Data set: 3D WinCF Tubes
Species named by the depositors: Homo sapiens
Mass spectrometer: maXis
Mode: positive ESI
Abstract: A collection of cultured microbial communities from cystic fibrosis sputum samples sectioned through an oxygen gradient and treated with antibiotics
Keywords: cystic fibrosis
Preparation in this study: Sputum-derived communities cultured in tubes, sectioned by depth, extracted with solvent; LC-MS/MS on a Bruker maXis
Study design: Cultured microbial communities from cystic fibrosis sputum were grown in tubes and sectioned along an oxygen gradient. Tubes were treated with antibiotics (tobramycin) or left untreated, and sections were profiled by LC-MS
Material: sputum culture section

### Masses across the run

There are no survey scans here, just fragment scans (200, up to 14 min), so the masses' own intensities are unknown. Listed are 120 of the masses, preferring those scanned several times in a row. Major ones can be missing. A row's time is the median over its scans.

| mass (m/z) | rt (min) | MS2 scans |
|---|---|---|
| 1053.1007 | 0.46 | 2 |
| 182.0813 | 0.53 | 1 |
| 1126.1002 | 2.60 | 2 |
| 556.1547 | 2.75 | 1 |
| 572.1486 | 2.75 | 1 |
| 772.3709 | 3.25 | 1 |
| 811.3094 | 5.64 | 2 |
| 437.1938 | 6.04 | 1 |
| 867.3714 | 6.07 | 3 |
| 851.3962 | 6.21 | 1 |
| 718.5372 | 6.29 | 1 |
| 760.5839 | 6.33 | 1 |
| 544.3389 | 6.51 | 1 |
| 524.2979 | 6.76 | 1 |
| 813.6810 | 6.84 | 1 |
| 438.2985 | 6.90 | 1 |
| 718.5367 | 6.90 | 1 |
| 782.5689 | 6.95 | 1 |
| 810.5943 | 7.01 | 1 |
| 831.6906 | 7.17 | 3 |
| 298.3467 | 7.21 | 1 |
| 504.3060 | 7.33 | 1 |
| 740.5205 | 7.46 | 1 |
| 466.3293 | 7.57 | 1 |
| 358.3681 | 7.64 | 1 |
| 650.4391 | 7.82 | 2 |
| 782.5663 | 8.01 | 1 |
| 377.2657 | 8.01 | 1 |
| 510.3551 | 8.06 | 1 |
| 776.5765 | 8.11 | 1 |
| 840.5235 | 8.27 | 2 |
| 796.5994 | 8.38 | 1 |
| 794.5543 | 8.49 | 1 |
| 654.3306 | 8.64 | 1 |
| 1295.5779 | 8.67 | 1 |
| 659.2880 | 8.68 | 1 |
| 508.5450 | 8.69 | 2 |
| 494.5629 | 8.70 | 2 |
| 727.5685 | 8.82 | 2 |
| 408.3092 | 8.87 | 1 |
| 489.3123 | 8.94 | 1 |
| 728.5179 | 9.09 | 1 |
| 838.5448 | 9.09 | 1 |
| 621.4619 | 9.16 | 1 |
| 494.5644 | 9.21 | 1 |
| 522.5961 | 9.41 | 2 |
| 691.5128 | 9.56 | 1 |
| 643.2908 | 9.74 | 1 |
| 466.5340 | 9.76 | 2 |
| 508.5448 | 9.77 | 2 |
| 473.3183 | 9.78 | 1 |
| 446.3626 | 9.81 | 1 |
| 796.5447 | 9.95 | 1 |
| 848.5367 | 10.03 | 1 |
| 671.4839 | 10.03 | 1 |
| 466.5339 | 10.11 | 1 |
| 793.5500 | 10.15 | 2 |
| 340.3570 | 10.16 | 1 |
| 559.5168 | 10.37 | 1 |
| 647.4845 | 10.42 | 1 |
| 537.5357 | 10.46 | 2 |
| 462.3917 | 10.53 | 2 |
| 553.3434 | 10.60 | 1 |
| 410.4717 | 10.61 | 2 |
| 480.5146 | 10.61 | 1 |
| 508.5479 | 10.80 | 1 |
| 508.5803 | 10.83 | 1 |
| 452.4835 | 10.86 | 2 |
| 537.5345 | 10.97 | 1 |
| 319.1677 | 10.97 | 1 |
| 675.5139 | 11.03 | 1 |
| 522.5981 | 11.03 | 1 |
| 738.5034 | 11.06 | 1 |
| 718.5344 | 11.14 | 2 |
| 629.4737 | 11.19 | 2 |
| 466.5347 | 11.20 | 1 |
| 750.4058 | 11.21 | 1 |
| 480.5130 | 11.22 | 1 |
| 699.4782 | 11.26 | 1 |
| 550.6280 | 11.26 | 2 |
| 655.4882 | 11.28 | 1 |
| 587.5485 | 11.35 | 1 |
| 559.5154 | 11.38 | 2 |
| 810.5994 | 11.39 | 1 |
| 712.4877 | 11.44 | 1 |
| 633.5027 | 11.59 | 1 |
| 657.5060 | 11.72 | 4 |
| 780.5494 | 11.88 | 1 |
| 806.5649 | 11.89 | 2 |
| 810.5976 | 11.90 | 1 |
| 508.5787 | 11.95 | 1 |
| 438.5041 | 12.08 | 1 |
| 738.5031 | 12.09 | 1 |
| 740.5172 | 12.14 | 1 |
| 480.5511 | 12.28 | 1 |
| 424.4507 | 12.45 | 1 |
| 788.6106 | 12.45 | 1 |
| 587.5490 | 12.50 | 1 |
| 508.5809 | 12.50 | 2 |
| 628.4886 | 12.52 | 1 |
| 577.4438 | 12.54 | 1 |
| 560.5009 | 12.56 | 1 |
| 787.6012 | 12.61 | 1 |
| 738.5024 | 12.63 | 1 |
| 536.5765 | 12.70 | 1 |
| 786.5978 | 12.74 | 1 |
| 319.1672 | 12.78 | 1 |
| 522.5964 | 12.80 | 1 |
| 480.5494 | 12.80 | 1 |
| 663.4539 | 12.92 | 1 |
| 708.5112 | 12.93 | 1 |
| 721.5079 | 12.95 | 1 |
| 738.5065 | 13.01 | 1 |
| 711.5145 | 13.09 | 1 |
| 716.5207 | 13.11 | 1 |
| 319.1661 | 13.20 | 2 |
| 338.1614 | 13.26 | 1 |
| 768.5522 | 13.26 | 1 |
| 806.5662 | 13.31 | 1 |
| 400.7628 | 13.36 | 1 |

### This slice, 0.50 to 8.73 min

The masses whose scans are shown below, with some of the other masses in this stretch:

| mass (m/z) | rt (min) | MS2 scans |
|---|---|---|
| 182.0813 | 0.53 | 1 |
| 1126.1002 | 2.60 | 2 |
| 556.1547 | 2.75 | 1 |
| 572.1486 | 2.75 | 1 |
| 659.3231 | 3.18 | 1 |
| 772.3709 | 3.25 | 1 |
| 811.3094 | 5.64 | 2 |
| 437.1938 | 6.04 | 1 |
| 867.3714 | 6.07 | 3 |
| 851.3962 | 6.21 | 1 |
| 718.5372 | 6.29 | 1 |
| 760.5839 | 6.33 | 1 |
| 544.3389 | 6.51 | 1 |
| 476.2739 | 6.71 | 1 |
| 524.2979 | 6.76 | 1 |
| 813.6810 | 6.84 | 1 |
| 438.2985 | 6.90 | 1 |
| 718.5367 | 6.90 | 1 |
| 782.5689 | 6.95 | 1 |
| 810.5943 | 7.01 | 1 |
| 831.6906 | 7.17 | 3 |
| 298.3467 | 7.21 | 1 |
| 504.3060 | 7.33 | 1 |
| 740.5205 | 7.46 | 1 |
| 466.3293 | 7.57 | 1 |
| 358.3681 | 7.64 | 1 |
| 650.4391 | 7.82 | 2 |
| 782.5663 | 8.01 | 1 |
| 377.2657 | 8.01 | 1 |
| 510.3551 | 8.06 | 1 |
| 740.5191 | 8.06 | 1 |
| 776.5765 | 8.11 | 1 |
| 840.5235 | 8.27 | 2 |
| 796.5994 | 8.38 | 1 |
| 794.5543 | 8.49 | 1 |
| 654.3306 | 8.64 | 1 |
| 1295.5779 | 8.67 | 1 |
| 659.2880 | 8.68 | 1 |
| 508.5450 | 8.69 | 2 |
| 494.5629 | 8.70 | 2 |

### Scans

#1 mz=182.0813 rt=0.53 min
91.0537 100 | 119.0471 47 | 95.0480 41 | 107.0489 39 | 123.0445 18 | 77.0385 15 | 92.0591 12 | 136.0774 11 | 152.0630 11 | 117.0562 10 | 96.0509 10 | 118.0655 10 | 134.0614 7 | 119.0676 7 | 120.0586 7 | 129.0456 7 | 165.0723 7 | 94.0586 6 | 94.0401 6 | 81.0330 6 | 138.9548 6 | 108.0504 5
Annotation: The ion is C9H12NO3+. Class: Carboxylic acids and derivatives.
Annotated peaks: 77.0385 C6H5+; 81.0330 C5H5O+; 91.0537 C7H7+ loss of C2H5NO3; 95.0480 C6H7O+ loss of C3H5NO2; 107.0489 C7H7O+ loss of C2H5NO2; 118.0655 C8H8N+ loss of CH2O2 + H2O; 123.0445 C7H7O2+ loss of C2H5NO

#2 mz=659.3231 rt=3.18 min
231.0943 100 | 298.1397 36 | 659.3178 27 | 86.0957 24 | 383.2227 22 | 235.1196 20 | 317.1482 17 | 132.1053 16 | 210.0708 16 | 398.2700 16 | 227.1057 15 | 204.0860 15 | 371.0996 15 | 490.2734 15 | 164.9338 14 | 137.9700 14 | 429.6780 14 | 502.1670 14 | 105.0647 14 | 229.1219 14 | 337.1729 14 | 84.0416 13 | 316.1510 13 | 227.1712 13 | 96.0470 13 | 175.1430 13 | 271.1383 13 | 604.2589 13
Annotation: Fragments with one fitting formula: 105.0647 C3H9N2O2+, 86.0957 C5H12N+. Possible markers: 86.0957 (leucine or isoleucine immonium). No formula scored well. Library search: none.

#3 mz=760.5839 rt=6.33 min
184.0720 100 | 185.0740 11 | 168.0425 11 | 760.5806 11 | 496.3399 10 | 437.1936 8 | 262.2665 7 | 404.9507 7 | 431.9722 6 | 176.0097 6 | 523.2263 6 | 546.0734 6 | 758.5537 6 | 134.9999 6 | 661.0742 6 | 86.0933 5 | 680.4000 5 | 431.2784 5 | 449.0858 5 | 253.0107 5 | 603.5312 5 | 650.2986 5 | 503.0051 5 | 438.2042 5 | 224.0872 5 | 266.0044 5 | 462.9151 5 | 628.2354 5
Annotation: phosphatidylcholine; PC 34:1; C42H82NO8P; [M+H]+. Sum composition; the individual chains are not resolved.
Annotated peaks: 176.0097 C5H7NO4P+; 496.3399 C24H51NO7P+; 603.5312 C39H71O4+; 760.5806 C42H83NO8P+ (precursor)

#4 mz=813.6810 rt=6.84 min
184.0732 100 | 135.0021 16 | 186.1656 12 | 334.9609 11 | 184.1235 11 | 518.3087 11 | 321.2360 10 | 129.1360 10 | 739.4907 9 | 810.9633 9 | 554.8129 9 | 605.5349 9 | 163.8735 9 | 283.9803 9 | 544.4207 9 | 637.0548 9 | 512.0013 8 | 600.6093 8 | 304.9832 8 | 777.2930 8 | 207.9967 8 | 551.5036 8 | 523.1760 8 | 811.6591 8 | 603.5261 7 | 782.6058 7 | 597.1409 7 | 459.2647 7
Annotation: sphingomyelin; SM 42:2;O2; C47H93N2O6P; [M+H]+.
Annotated peaks: 600.6093 C41H78NO+

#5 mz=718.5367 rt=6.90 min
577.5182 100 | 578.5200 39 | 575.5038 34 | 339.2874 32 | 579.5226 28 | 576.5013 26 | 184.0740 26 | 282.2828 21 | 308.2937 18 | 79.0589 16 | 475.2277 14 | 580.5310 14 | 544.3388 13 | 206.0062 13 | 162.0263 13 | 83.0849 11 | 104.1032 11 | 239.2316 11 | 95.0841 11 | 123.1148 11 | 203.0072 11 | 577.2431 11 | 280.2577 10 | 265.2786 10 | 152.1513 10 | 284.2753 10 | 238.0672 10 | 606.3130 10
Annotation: The ion is C39H77NO8P+. Class: Glycerophospholipids.
Annotated peaks: 83.0849 C6H11+; 95.0841 C7H11+; 308.2937 C20H38NO+; 339.2874 C21H39O3+; 575.5038 C37H67O4+; 577.5182 C37H69O4+; 580.5310 C36H70NO4+

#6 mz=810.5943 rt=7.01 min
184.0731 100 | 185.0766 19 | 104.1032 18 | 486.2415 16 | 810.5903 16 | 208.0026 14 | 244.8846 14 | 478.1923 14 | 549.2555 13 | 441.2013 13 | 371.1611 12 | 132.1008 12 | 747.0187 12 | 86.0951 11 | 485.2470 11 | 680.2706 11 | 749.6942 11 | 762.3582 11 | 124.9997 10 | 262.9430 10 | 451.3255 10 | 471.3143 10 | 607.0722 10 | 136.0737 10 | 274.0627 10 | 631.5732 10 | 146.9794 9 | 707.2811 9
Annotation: A weak lead: PC 38:4, C46H84NO8P, [M+H]+.
Annotated peaks: 86.0951 C5H12N+; 124.9997 C2H6O4P+; 132.1008 C6H14NO2+; 631.5732 C38H80O4P+; 810.5903 C46H85NO8P+ (precursor)

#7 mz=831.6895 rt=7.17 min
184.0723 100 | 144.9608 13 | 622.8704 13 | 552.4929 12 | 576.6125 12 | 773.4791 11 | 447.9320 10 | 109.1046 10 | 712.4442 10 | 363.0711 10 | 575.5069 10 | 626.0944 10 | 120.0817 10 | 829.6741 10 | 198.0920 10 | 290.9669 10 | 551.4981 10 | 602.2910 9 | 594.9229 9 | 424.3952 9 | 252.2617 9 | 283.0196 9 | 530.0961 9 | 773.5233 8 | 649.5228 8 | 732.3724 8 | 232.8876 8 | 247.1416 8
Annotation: Ion formula probably C47H96N2O7P+.
Annotated peaks: 120.0817 C8H10N+; 198.0920 C13H12NO+; 247.1416 C14H19N2O2+; 424.3952 C30H50N+; 649.5228 C35H74N2O6P+

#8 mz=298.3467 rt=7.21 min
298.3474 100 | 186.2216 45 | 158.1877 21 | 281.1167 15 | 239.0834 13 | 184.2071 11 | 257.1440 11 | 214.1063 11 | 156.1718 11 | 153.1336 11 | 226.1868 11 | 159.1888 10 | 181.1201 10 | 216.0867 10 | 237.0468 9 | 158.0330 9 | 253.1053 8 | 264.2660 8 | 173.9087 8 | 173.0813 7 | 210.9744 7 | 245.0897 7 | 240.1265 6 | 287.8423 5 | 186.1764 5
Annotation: Ion formula probably C20H44N+.

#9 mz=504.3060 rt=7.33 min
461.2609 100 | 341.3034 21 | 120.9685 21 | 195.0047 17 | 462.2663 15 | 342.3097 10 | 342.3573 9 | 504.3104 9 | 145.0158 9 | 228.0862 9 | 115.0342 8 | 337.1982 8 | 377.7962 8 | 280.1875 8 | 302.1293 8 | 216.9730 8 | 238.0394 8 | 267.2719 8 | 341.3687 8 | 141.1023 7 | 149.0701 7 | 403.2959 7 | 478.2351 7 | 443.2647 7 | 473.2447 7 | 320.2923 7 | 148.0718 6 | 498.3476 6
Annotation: Probably LPE 18:0, C23H48NO7P, as [M+Na]+.
Annotated peaks: 120.9685 C2H2O4P+; 280.1875 C14H27NNaO3+; 341.3034 C21H41O3+; 461.2609 C21H43NaO7P+ loss of C2H5N

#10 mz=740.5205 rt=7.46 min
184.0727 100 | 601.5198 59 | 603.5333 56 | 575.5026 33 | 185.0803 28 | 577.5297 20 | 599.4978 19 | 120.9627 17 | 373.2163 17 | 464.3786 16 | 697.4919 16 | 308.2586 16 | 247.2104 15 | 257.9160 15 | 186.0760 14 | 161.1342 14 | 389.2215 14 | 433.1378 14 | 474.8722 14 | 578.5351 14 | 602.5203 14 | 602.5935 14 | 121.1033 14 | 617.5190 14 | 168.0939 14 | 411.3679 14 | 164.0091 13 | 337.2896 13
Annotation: Ion formula probably C41H75NO8P+. Class: Glycerophospholipids.
Annotated peaks: 164.0091 C4H7NO4P+; 185.0803 C9H13O4+; 308.2586 C19H34NO2+; 337.2896 C25H37+; 373.2163 C26H29O2+; 389.2215 C23H34O3P+; 575.5026 C37H67O4+; 599.4978 C39H67O4+; 601.5198 C39H69O4+; 603.5333 C39H71O4+

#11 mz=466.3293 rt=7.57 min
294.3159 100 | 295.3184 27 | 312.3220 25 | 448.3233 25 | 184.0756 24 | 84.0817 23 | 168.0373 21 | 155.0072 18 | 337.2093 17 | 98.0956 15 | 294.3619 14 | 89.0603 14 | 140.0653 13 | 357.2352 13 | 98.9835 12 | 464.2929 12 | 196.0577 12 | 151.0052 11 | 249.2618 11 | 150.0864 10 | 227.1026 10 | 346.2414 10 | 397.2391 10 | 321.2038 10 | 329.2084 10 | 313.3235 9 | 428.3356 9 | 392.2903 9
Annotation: A weak lead: LPE O-18:1, C23H48NO6P, [M+H]+.

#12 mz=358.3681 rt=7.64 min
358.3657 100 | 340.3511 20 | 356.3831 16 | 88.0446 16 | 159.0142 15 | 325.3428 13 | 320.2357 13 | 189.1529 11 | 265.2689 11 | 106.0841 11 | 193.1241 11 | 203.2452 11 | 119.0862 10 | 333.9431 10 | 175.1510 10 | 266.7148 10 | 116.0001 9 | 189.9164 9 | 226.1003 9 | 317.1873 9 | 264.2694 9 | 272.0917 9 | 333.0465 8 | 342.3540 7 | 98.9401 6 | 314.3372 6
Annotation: Ion formula probably C22H48NO2+.

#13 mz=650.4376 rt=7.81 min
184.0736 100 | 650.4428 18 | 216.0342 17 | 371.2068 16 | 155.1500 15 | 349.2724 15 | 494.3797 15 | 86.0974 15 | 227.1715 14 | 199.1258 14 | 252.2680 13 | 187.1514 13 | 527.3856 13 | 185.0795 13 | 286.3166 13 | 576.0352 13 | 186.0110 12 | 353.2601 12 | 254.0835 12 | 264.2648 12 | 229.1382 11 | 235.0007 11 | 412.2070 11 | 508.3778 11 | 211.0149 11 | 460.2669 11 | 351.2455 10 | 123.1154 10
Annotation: A weak lead: PC 25:1;O, C33H64NO9P, [M+H]+.
Annotated peaks: 86.0974 C5H12N+; 123.1154 C9H15+; 211.0149 C9H8O4P+; 252.2680 C17H34N+; 349.2724 C22H37O3+; 412.2070 C17H35NO8P+; 460.2669 C19H43NO9P+; 508.3778 C26H55NO6P+; 527.3856 C30H56O5P+; 650.4428 C33H65NO9P+ (precursor)

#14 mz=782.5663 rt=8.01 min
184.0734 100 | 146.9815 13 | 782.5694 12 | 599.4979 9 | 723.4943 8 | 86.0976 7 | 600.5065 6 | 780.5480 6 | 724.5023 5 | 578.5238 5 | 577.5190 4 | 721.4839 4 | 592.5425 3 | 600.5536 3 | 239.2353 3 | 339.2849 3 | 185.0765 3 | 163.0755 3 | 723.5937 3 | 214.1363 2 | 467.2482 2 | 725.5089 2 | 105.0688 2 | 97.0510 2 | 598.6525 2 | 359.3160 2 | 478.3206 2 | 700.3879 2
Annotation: The ion is C42H82NNaO8P+. Class: Glycerophospholipids.
Annotated peaks: 146.9815 C2H5NaO4P+; 723.4943 C39H73NaO8P+ loss of C3H9N; 782.5694 C42H82NNaO8P+ (precursor)

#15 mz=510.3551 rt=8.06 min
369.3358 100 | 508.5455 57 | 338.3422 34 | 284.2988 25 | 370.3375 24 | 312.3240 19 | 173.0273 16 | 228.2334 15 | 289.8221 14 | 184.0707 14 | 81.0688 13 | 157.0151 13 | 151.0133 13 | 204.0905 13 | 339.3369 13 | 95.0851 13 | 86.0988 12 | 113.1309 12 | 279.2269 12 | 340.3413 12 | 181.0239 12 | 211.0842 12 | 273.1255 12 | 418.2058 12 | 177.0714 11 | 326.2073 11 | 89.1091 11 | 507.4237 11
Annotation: Ion formula probably C25H53NO7P+.

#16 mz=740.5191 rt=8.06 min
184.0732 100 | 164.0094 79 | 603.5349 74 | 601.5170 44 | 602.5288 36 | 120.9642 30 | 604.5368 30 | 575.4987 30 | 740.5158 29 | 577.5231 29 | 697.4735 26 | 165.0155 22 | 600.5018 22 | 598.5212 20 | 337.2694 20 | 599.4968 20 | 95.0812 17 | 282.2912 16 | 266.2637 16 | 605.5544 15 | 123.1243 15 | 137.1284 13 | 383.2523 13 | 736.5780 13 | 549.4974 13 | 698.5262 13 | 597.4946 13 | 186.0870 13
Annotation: Ion formula probably C41H75NO8P+. This scan alone may not settle the call.
Annotated peaks: 164.0094 C4H7NO4P+; 186.0870 C5H17NO4P+; 383.2523 C18H40O6P+; 575.4987 C37H67O4+; 601.5170 C39H69O4+; 603.5349 C39H71O4+; 697.4735 C39H70O8P+ loss of C2H5N; 740.5158 C41H75NO8P+ (precursor)

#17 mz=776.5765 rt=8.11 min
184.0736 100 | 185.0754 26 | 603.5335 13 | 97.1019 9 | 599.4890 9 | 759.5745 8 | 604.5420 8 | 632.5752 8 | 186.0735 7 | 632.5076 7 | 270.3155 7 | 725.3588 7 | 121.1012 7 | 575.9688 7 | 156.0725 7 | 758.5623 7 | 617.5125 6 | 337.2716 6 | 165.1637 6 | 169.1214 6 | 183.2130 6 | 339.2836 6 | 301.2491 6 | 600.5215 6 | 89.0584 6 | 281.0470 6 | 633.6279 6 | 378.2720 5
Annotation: Ion formula probably C42H83NO9P+. This scan alone may not settle the call.
Annotated peaks: 97.1019 C7H13+; 121.1012 C9H13+; 165.1637 C12H21+; 169.1214 C10H17O2+; 270.3155 C18H40N+; 301.2491 C21H33O+; 337.2716 C21H37O3+; 603.5335 C39H71O4+; 604.5420 C35H75NO4P+; 617.5125 C39H69O5+; 758.5623 C42H81NO8P+ loss of H2O

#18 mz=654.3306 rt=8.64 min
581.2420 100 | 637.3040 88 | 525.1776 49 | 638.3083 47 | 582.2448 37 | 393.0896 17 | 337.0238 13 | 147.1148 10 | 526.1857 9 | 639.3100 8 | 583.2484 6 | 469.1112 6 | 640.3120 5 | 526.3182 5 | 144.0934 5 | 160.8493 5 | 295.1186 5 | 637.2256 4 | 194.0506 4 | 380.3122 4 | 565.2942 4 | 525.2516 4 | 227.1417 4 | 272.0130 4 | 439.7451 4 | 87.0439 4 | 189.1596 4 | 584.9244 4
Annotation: Ion formula probably C33H54NO8P2+. The call may need more than this one scan.
Possible structures for C33H50O8P2 [M+NH4]+ (probability): CC(C)(C)c1ccc(OP2(=O)OCC3(CO2)COP(=O)(Oc2ccc(C(C)(C)C)cc2C(C)(C)C)OC3)c(C(C)(C)C)c1: 0.30; something else: 0.70
Annotated peaks: 380.3122 C23H42NO3+; 525.1776 C25H35O8P2+; 525.2516 C27H43O6P2+; 581.2420 C29H43O8P2+ loss of C4H11N; 637.3040 C33H51O8P2+ loss of NH3

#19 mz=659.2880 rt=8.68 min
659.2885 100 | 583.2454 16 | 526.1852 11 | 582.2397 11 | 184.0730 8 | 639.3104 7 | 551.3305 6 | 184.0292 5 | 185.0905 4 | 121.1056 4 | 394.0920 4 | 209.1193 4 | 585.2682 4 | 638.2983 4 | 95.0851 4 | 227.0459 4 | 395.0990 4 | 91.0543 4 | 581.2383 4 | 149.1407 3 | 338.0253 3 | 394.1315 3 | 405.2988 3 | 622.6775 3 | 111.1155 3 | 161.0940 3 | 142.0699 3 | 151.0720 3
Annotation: Neutral losses: C6H6 to 581.2383. Fragments with one fitting formula: 111.1155 C8H15+, 95.0851 C7H11+, 91.0543 C7H7+. Possible markers: 91.0543 (benzyl or tropylium). No formula scored well. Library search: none.

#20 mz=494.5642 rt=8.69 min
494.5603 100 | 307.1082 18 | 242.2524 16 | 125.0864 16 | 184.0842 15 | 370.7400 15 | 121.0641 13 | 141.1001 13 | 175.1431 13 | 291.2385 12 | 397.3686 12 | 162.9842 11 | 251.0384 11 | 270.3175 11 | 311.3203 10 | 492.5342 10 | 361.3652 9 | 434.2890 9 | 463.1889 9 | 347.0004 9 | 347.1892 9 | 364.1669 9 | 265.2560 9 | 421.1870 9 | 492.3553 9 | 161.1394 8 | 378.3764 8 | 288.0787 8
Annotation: Ion formula probably C34H72N+. This scan alone may not settle the call. Some main peaks are unassigned, so the spectrum may be mixed.

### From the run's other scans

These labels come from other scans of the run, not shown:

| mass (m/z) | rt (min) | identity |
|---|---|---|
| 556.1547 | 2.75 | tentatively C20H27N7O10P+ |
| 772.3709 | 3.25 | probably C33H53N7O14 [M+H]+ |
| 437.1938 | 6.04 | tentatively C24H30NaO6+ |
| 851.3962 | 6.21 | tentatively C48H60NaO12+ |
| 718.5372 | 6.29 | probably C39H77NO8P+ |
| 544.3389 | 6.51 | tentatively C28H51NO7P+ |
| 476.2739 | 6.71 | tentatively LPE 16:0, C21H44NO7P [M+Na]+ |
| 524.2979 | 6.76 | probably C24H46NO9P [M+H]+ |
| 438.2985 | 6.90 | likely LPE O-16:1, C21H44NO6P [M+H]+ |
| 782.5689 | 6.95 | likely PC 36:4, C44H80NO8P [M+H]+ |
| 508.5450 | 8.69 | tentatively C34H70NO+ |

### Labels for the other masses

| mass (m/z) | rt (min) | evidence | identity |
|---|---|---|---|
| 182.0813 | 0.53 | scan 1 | C9H12NO3+ |
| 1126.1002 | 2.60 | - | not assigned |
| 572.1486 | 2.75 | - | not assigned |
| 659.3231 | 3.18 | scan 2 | not assigned |
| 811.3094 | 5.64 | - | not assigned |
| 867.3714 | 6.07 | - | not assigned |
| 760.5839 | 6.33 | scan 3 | PC 34:1, C42H82NO8P [M+H]+ |
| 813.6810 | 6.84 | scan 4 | SM 42:2;O2, C47H93N2O6P [M+H]+ |
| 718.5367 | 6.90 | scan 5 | C39H77NO8P+ |
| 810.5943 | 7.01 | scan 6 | tentatively PC 38:4, C46H84NO8P [M+H]+ |
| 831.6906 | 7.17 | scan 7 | tentatively C47H96N2O7P+ |
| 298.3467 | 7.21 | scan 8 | tentatively C20H44N+ |
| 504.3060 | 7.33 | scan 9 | likely LPE 18:0, C23H48NO7P [M+Na]+ |
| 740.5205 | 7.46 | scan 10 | tentatively C41H75NO8P+ |
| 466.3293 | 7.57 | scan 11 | tentatively LPE O-18:1, C23H48NO6P [M+H]+ |
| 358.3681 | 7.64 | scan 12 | tentatively C22H48NO2+ |
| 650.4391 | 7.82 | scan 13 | tentatively PC 25:1;O, C33H64NO9P [M+H]+ |
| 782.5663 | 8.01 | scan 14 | C42H82NNaO8P+ |
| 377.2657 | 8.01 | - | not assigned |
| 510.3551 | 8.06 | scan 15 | tentatively C25H53NO7P+ |
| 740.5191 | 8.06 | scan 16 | tentatively C41H75NO8P+ |
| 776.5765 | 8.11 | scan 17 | tentatively C42H83NO9P+ |
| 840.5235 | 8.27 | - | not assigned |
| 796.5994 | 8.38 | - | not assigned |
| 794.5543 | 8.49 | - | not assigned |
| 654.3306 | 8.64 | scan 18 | tentatively C33H54NO8P2+ |
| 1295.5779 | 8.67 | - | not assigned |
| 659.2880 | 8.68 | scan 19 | not assigned |
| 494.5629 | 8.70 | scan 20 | tentatively C34H72N+ (the spectrum may be mixed) |